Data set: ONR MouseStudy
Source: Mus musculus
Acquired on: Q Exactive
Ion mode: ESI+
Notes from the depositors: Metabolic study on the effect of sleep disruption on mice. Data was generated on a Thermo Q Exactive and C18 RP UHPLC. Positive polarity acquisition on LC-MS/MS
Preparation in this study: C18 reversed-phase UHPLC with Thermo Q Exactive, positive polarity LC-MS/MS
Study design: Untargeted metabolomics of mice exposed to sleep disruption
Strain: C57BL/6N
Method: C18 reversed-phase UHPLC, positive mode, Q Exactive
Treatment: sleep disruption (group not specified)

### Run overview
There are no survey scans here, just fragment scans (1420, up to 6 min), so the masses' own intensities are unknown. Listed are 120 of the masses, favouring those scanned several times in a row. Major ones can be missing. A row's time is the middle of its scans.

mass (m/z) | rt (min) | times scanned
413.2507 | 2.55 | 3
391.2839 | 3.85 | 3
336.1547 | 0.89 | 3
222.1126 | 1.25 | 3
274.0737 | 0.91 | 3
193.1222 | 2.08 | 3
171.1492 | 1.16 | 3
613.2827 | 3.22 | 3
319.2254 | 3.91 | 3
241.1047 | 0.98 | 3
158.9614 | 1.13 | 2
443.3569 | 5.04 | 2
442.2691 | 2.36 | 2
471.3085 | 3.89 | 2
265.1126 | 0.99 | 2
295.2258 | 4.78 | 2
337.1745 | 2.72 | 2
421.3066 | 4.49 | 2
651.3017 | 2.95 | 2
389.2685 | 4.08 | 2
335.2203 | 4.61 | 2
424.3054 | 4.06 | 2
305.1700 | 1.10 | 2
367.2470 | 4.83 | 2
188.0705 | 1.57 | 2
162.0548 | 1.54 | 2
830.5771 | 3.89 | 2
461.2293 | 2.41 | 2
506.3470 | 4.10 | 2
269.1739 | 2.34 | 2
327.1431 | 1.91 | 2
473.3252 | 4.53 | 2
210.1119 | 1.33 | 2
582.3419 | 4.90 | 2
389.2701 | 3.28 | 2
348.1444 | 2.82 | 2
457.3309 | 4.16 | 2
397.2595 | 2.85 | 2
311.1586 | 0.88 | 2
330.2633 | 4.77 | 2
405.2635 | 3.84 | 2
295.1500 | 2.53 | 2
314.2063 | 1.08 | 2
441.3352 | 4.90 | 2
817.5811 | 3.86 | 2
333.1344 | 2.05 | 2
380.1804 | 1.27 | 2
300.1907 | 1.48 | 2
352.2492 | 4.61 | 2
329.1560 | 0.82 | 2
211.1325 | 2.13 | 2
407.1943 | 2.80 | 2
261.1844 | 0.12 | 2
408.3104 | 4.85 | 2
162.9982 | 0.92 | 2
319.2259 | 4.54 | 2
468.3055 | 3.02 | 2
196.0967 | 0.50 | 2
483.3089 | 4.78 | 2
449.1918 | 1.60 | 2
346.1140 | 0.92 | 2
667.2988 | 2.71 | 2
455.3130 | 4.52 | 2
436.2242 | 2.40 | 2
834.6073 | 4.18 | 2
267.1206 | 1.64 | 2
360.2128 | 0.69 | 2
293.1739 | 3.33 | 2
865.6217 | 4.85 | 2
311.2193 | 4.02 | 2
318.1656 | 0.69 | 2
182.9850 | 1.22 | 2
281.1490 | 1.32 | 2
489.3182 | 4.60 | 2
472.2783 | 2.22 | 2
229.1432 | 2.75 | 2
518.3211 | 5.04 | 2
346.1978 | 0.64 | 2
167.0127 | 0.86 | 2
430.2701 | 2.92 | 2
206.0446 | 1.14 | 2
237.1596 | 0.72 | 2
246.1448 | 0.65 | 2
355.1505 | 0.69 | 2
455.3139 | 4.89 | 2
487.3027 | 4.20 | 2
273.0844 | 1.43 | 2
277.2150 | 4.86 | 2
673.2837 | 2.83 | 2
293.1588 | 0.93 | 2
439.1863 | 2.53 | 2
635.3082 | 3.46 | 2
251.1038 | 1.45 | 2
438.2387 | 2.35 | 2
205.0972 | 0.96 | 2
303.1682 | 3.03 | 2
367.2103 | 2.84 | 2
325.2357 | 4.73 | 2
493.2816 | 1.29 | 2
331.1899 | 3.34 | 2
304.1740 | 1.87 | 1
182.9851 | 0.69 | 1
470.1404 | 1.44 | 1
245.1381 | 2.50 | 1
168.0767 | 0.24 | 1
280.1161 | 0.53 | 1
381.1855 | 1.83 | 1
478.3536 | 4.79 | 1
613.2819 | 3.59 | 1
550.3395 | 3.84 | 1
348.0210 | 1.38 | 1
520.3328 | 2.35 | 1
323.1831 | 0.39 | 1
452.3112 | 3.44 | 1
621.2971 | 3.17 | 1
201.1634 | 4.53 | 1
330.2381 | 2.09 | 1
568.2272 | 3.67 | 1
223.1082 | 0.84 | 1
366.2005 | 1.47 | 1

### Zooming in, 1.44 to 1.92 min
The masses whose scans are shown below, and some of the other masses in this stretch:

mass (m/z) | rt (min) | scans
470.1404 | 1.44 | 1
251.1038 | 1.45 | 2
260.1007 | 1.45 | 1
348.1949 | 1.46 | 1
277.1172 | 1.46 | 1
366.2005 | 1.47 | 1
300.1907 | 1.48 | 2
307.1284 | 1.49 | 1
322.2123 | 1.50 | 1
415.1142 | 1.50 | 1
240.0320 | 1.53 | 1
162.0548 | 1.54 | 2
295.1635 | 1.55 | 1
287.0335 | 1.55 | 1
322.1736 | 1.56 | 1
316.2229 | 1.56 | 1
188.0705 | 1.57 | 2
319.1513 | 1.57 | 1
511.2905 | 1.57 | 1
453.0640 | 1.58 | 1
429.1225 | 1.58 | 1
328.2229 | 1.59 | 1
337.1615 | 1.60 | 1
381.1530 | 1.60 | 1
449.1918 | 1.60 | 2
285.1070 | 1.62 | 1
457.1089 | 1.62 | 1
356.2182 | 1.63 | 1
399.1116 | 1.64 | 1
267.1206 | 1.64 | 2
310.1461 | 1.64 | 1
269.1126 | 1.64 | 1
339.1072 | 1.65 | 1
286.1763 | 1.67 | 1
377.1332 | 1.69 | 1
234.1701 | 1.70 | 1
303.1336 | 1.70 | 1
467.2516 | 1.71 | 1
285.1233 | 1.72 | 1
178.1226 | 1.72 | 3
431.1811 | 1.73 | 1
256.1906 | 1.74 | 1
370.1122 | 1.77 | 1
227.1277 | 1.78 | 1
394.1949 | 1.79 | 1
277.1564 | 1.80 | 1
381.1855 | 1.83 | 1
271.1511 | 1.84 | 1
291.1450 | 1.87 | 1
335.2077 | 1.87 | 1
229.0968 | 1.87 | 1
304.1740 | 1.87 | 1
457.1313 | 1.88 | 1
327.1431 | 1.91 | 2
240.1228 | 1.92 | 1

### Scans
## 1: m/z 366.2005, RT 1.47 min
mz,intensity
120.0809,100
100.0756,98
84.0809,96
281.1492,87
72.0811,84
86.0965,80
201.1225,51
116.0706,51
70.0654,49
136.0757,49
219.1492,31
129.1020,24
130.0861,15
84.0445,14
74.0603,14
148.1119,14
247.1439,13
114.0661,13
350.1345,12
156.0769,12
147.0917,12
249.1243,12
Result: C18H28N3O5+; most likely C18H27N3O5 as [M+H]+. No structure assigned.
Annotated peaks: 70.0654: C4H8N+; 72.0811: C4H10N+; 74.0603: C3H8NO+; 84.0445: C4H6NO+; 84.0809: C5H10N+; 86.0965: C5H12N+; 100.0756: C5H10NO+; 114.0661: C4H8N3O+; 116.0706: C5H10NO2+; 120.0809: C8H10N+; 129.1020: C6H13N2O+; 130.0861: C6H12NO2+; 136.0757: C8H10NO+; 147.0917: C9H11N2+; 148.1119: C10H14N+; 156.0769: C6H10N3O2+; 201.1225: C9H17N2O3+; 219.1492: C13H19N2O+; 247.1439: C14H19N2O2+; 249.1243: C13H17N2O3+; 281.1492: C14H21N2O4+

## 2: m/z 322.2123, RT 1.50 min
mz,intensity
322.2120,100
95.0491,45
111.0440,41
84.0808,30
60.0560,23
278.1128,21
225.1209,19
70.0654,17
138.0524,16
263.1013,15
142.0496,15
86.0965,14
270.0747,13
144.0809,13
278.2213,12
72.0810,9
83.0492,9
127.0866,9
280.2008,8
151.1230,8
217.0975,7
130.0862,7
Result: Neutral losses: C2H2O to 280.2008. Formula candidates: C17H28N3O3+, score 0.72. If right, neutral C17H27N3O3, [M+H]+. Under C17H28N3O3+: fragments: 280.2008 C15H26N3O2+, 278.2213 C16H28N3O+, 151.1230 C9H15N2+, 144.0809 C10H10N+, 142.0496 C6H8NO3+, 130.0862 C6H12NO2+, 127.0866 C6H11N2O+, 111.0440 C6H7O2+, 95.0491 C6H7O+, 86.0965 C5H12N+, 84.0808 C5H10N+, 83.0492 C5H7O+, 72.0810 C4H10N+, 70.0654 C4H8N+.

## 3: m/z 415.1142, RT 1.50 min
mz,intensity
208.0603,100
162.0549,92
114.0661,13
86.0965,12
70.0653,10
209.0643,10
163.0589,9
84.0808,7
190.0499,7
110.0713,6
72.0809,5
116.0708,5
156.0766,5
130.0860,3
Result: Ion formula probably C20H19N2O8+.
Annotated peaks: 70.0653: C4H8N+; 72.0809: C4H10N+; 84.0808: C5H10N+; 116.0708: C5H10NO2+; 162.0549: C9H8NO2+; 190.0499: C10H8NO3+; 208.0603: C10H10NO4+

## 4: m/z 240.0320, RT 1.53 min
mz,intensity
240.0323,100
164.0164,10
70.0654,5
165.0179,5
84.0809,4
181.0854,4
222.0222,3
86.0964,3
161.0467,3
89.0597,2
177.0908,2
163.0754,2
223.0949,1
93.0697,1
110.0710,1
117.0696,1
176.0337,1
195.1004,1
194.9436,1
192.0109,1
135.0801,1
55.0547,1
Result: Ion formula probably C10H10NO4S+.

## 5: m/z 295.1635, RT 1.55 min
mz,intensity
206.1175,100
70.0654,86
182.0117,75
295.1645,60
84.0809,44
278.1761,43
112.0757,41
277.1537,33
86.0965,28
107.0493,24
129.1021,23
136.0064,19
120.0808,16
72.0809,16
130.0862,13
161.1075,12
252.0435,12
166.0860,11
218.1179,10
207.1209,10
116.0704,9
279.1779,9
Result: Ion formula probably C15H23N2O4+.
Structure candidates for C15H22N2O4 [M+H]+, most likely first: 0.11 2-(6-aminohexanoylamino)-3-(4-hydroxyphenyl)propanoic acid, NCCCCCC(=O)NC(Cc1ccc(O)cc1)C(=O)O; 0.07 NCCCCC(NC(=O)CCc1ccc(O)cc1)C(=O)O (in silico); 0.82 other
Annotated peaks: 70.0654: C4H8N+; 72.0809: C4H10N+; 84.0809: C5H10N+; 86.0965: C5H12N+; 107.0493: C7H7O+; 112.0757: C6H10NO+; 116.0704: C5H10NO2+; 120.0808: C8H10N+; 129.1021: C6H13N2O+; 130.0862: C6H12NO2+; 161.1075: C10H13N2+; 166.0860: C9H12NO2+; 206.1175: C12H16NO2+; 218.1179: C13H16NO2+; 277.1537: C15H21N2O3+; 295.1645: C15H23N2O4+ precursor

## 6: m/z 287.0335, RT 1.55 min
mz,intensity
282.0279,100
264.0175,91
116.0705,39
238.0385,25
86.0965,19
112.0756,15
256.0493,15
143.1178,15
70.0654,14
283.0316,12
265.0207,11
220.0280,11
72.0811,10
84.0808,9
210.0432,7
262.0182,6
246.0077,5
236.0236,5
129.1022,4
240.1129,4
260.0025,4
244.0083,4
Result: By mass alone: 86.0965 C5H12N+, 84.0808 C5H10N+, 72.0811 C4H10N+, 70.0654 C4H8N+.

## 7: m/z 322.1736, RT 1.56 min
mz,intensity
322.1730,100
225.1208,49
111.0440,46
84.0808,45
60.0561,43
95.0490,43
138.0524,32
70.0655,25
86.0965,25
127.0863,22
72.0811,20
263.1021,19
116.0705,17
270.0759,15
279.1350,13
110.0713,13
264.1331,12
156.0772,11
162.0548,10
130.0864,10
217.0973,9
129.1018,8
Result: C14H25N3NaO4+; most likely C14H25N3O4 as [M+Na]+. No structure assigned.
Annotated peaks: 70.0655: C4H8N+; 72.0811: C4H10N+; 84.0808: C5H10N+; 86.0965: C5H12N+; 95.0490: C6H7O+; 110.0713: C5H8N3+; 111.0440: C6H7O2+; 116.0705: C5H10NO2+; 127.0863: C6H11N2O+; 129.1018: C6H13N2O+; 130.0864: C6H12NO2+; 138.0524: C5H9NNaO2+; 156.0772: C6H10N3O2+; 162.0548: C9H8NO2+; 217.0973: C12H13N2O2+; 225.1208: C9H18N2NaO3+; 322.1730: C14H25N3NaO4+ precursor

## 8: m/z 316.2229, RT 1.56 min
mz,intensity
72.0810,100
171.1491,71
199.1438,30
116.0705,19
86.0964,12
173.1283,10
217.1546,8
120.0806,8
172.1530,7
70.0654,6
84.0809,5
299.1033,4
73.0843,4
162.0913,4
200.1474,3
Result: [M+H]+ of C15H29N3O4; probably CC(C)C(N)C(=O)NC(C(=O)NC(C(=O)O)C(C)C)C(C)C or a near isomer. Likely class: Polypeptides.
Annotated peaks: 70.0654: C4H8N+; 72.0810: C4H10N+; 84.0809: C5H10N+; 86.0964: C5H12N+; 116.0705: C5H10NO2+; 120.0806: C8H10N+; 171.1491: C9H19N2O+; 173.1283: C8H17N2O2+; 199.1438: C10H19N2O2+; 217.1546: C10H21N2O3+

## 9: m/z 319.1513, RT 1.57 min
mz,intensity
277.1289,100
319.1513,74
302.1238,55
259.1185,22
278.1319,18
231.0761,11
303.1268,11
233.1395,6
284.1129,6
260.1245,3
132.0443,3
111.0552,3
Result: Ion formula probably C14H19N6O3+.
Annotated peaks: 231.0761: C12H11N2O3+; 233.1395: C12H17N4O+; 259.1185: C13H15N4O2+; 277.1289: C13H17N4O3+; 284.1129: C14H14N5O2+; 302.1238: C14H16N5O3+; 319.1513: C14H19N6O3+ precursor

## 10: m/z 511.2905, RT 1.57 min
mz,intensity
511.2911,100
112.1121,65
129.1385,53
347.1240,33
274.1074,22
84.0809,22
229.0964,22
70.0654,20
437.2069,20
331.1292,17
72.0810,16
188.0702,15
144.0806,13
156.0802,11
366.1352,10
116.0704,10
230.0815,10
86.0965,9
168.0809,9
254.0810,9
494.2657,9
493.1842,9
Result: Ion formula probably C28H39N4O5+. This ion alone may not settle the call.
Annotated peaks: 70.0654: C4H8N+; 72.0810: C4H10N+; 84.0809: C5H10N+; 86.0965: C5H12N+; 112.1121: C7H14N+; 116.0704: C5H10NO2+; 129.1385: C7H17N2+; 144.0806: C10H10N+; 156.0802: C11H10N+; 168.0809: C12H10N+; 188.0702: C11H10NO2+; 229.0964: C13H13N2O2+; 230.0815: C13H12NO3+; 254.0810: C15H12NO3+; 274.1074: C15H16NO4+; 331.1292: C17H19N2O5+; 366.1352: C21H20NO5+; 437.2069: C25H29N2O5+; 494.2657: C28H36N3O5+; 511.2911: C28H39N4O5+ precursor

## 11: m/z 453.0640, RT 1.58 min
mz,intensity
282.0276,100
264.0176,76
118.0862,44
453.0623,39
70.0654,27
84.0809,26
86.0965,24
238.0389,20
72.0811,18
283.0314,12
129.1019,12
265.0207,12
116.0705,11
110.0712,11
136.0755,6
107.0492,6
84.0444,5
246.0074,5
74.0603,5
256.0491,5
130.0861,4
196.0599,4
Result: By mass alone: 118.0862 C5H12NO2+, 116.0705 C5H10NO2+, 86.0965 C5H12N+, 84.0809 C5H10N+, 84.0444 C4H6NO+, 72.0811 C4H10N+, 70.0654 C4H8N+. Formula candidates: C13H18N4O12P+, score 0.26.

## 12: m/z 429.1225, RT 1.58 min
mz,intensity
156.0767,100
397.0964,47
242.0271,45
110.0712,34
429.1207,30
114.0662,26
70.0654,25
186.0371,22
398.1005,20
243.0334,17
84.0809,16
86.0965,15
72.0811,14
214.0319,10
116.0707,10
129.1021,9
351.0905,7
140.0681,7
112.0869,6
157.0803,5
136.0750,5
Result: Neutral losses: CH4O to 397.0964. By mass alone: 116.0707 C5H10NO2+, 86.0965 C5H12N+, 84.0809 C5H10N+, 72.0811 C4H10N+, 70.0654 C4H8N+. Formula candidates: C20H21N4O5S+, score 0.20.

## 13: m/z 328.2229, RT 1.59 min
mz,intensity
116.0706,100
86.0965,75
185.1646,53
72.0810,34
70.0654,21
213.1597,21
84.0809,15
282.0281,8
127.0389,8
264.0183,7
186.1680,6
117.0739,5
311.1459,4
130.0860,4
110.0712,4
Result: C16H30N3O4+; most likely C16H29N3O4 as [M+H]+. No structure assigned. Likely class: Carboxylic acids and derivatives.
Structure candidates for C16H29N3O4 [M+H]+, most likely first: 0.10 Ile-Val-Pro, CCC(C)C(N)C(=O)NC(C(=O)N1CCCC1C(=O)O)C(C)C; 0.08 Val-Ile-Pro, CCC(C)C(NC(=O)C(N)C(C)C)C(=O)N1CCCC1C(=O)O; 0.06 Leu-Val-Pro, CC(C)CC(N)C(=O)NC(C(=O)N1CCCC1C(=O)O)C(C)C; 0.04 Val-Leu-Pro, CC(C)CC(NC(=O)C(N)C(C)C)C(=O)N1CCCC1C(=O)O; 0.72 other
Annotated peaks: 70.0654: C4H8N+; 72.0810: C4H10N+; 84.0809: C5H10N+; 86.0965: C5H12N+; 116.0706: C5H10NO2+; 127.0389: C6H7O3+; 185.1646: C10H21N2O+; 213.1597: C11H21N2O2+

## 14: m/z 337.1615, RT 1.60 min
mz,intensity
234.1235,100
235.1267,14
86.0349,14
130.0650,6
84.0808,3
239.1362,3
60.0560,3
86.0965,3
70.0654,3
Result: Ion formula probably C14H21N6O4+. This ion alone may not settle the call.
Annotated peaks: 130.0650: C9H8N+; 234.1235: C12H16N3O2+

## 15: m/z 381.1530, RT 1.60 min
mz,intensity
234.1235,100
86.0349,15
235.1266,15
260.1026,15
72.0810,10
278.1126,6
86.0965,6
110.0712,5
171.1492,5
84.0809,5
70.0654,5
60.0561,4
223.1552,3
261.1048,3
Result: Ion formula probably C15H26KN4O5+. This ion alone may not settle the call.
Annotated peaks: 70.0654: C4H8N+; 72.0810: C4H10N+; 84.0809: C5H10N+; 86.0965: C5H12N+; 110.0712: C5H8N3+; 171.1492: C9H19N2O+; 234.1235: C12H16N3O2+; 260.1026: C13H14N3O3+

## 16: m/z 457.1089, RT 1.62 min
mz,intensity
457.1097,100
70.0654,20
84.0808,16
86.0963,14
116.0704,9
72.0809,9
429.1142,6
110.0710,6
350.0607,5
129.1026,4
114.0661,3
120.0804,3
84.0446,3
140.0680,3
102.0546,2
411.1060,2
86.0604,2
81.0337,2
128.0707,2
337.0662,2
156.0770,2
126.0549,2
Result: Neutral losses: CO to 429.1142, CH2O2 to 411.1060. By mass alone: 129.1026 C6H13N2O+, 120.0804 C8H10N+, 116.0704 C5H10NO2+, 110.0710 C5H8N3+, 102.0546 C4H8NO2+, 86.0963 C5H12N+, 86.0604 C4H8NO+, 84.0808 C5H10N+, 84.0446 C4H6NO+, 81.0337 C5H5O+, 72.0809 C4H10N+, 70.0654 C4H8N+.

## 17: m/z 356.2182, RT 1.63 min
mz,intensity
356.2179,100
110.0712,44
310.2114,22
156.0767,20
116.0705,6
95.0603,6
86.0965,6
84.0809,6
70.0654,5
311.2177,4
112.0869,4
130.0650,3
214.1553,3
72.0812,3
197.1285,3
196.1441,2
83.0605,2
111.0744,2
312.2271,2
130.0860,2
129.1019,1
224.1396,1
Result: C17H30N3O5+; most likely C17H29N3O5 as [M+H]+. No structure assigned.
Annotated peaks: 70.0654: C4H8N+; 72.0812: C4H10N+; 83.0605: C4H7N2+; 84.0809: C5H10N+; 86.0965: C5H12N+; 95.0603: C5H7N2+; 110.0712: C5H8N3+; 112.0869: C5H10N3+; 116.0705: C5H10NO2+; 130.0650: C9H8N+; 156.0767: C6H10N3O2+; 196.1441: C10H18N3O+; 197.1285: C10H17N2O2+; 214.1553: C10H20N3O2+; 310.2114: C16H28N3O3+; 312.2271: C16H30N3O3+; 356.2179: C17H30N3O5+ precursor

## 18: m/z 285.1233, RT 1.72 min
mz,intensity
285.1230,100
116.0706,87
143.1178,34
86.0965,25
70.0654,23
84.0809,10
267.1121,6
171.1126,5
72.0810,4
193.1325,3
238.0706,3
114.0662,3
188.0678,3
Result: Ion formula probably C16H17N2O3+. This ion alone may not settle the call.
Annotated peaks: 70.0654: C4H8N+; 72.0810: C4H10N+; 84.0809: C5H10N+; 116.0706: C5H10NO2+; 267.1121: C16H15N2O2+; 285.1230: C16H17N2O3+ precursor

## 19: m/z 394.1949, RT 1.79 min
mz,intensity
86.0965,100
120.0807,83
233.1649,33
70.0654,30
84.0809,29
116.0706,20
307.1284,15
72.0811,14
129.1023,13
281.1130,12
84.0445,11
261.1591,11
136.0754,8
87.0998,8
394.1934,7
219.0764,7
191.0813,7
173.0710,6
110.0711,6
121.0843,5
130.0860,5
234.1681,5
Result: C19H28N3O6+; most likely C19H27N3O6 as [M+H]+. No structure assigned. Likely class: Carboxylic acids and derivatives.
Structure candidates for C19H27N3O6 [M+H]+, most likely first: 0.51 Ile-Phe-Asp, CCC(C)C(N)C(=O)NC(Cc1ccccc1)C(=O)NC(CC(=O)O)C(=O)O; 0.09 Leu-Phe-Asp, CC(C)CC(N)C(=O)NC(Cc1ccccc1)C(=O)NC(CC(=O)O)C(=O)O; 0.40 other
Annotated peaks: 70.0654: C4H8N+; 72.0811: C4H10N+; 84.0445: C4H6NO+; 84.0809: C5H10N+; 86.0965: C5H12N+; 110.0711: C5H8N3+; 116.0706: C5H10NO2+; 120.0807: C8H10N+; 129.1023: C6H13N2O+; 130.0860: C6H12NO2+; 136.0754: C8H10NO+; 173.0710: C10H9N2O+; 191.0813: C10H11N2O2+; 219.0764: C11H11N2O3+; 233.1649: C14H21N2O+; 261.1591: C15H21N2O2+; 281.1130: C13H17N2O5+; 307.1284: C15H19N2O5+; 394.1934: C19H28N3O6+ precursor

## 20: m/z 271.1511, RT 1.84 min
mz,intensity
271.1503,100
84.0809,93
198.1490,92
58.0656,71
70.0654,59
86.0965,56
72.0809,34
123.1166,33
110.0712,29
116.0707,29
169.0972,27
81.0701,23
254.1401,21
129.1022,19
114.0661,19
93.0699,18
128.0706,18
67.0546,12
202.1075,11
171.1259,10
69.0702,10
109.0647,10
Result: By mass alone: 93.0699 C7H9+, 86.0965 C5H12N+, 84.0809 C5H10N+, 81.0701 C6H9+, 72.0809 C4H10N+, 70.0654 C4H8N+, 69.0702 C5H9+, 67.0546 C5H7+, 58.0656 C3H8N+.

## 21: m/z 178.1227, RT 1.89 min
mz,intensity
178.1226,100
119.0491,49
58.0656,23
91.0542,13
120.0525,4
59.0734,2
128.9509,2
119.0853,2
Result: Ion formula C11H16NO+; adduct and structure open. Likely class: Benzene and substituted derivatives.
Structure candidates for C11H16NO [M]+, most likely first: 0.34 (3-formylphenyl)methyl-trimethylazanium, C[N+](C)(C)Cc1cccc(C=O)c1; 0.27 (2-formylphenyl)methyl-trimethylazanium, C[N+](C)(C)Cc1ccccc1C=O; 0.16 trimethyl(phenacyl)azanium, C[N+](C)(C)CC(=O)c1ccccc1; 0.04 (4-formylphenyl)methyl-trimethylazanium, C[N+](C)(C)Cc1ccc(C=O)cc1; 0.19 other
Annotated peaks: 58.0656: C3H8N+; 91.0542: C7H7+; 119.0491: C8H7O+; 178.1226: C11H16NO+ precursor

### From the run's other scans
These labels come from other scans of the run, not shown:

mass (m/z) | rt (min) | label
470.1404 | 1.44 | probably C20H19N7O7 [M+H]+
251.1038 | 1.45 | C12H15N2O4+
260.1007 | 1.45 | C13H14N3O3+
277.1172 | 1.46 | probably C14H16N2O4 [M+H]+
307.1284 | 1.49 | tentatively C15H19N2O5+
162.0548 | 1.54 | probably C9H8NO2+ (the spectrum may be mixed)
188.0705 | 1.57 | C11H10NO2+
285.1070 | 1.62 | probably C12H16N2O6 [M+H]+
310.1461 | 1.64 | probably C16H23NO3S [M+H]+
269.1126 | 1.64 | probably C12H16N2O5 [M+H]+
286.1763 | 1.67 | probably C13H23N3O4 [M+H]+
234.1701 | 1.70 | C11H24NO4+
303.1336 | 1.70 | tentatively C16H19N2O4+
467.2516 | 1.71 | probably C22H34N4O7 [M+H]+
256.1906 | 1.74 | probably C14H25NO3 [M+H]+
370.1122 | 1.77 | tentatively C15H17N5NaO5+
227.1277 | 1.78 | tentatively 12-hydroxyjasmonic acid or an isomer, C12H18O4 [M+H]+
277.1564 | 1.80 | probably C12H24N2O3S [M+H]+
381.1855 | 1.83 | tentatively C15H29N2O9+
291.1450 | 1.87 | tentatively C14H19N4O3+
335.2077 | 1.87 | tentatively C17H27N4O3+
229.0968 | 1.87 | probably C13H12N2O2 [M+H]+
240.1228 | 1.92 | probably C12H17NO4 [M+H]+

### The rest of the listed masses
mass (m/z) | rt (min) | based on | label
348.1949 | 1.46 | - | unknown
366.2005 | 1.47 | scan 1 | probably C18H27N3O5 [M+H]+
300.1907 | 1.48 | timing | probably [M+H]+ of the molecule that gives 322.1736 (C14H25N3O4)
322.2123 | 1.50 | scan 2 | unknown
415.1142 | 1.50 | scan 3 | tentatively C20H19N2O8+
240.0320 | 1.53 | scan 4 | tentatively C10H10NO4S+
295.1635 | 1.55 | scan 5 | tentatively C15H23N2O4+
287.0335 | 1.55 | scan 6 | unknown
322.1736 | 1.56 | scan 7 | probably C14H25N3O4 [M+Na]+
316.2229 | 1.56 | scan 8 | likely CC(C)C(N)C(=O)NC(C(=O)NC(C(=O)O)C(C)C)C(C)C or an isomer, C15H29N3O4 [M+H]+
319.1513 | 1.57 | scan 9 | tentatively C14H19N6O3+
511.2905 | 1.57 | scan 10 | tentatively C28H39N4O5+
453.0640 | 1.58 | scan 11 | unknown
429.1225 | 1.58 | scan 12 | unknown
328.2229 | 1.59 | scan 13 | probably C16H29N3O4 [M+H]+
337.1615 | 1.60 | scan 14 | tentatively C14H21N6O4+
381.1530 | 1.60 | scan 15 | tentatively C15H26KN4O5+
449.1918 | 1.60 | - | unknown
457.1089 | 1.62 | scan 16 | unknown
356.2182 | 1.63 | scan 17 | probably C17H29N3O5 [M+H]+
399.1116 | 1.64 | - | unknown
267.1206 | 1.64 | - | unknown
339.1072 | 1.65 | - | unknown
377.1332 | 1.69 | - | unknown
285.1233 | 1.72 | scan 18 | tentatively C16H17N2O3+
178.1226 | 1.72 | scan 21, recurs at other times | C11H16NO+ (perhaps background, or a peak's tail)
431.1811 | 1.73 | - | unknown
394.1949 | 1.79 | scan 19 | probably C19H27N3O6 [M+H]+
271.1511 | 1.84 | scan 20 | unknown
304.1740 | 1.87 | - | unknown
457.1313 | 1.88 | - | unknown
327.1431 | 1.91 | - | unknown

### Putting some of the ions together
- At 1.56 min, 2 masses probably come from one molecule, C14H25N3O4: 322.1736 [M+Na]+ and 300.1907 [M+H]+.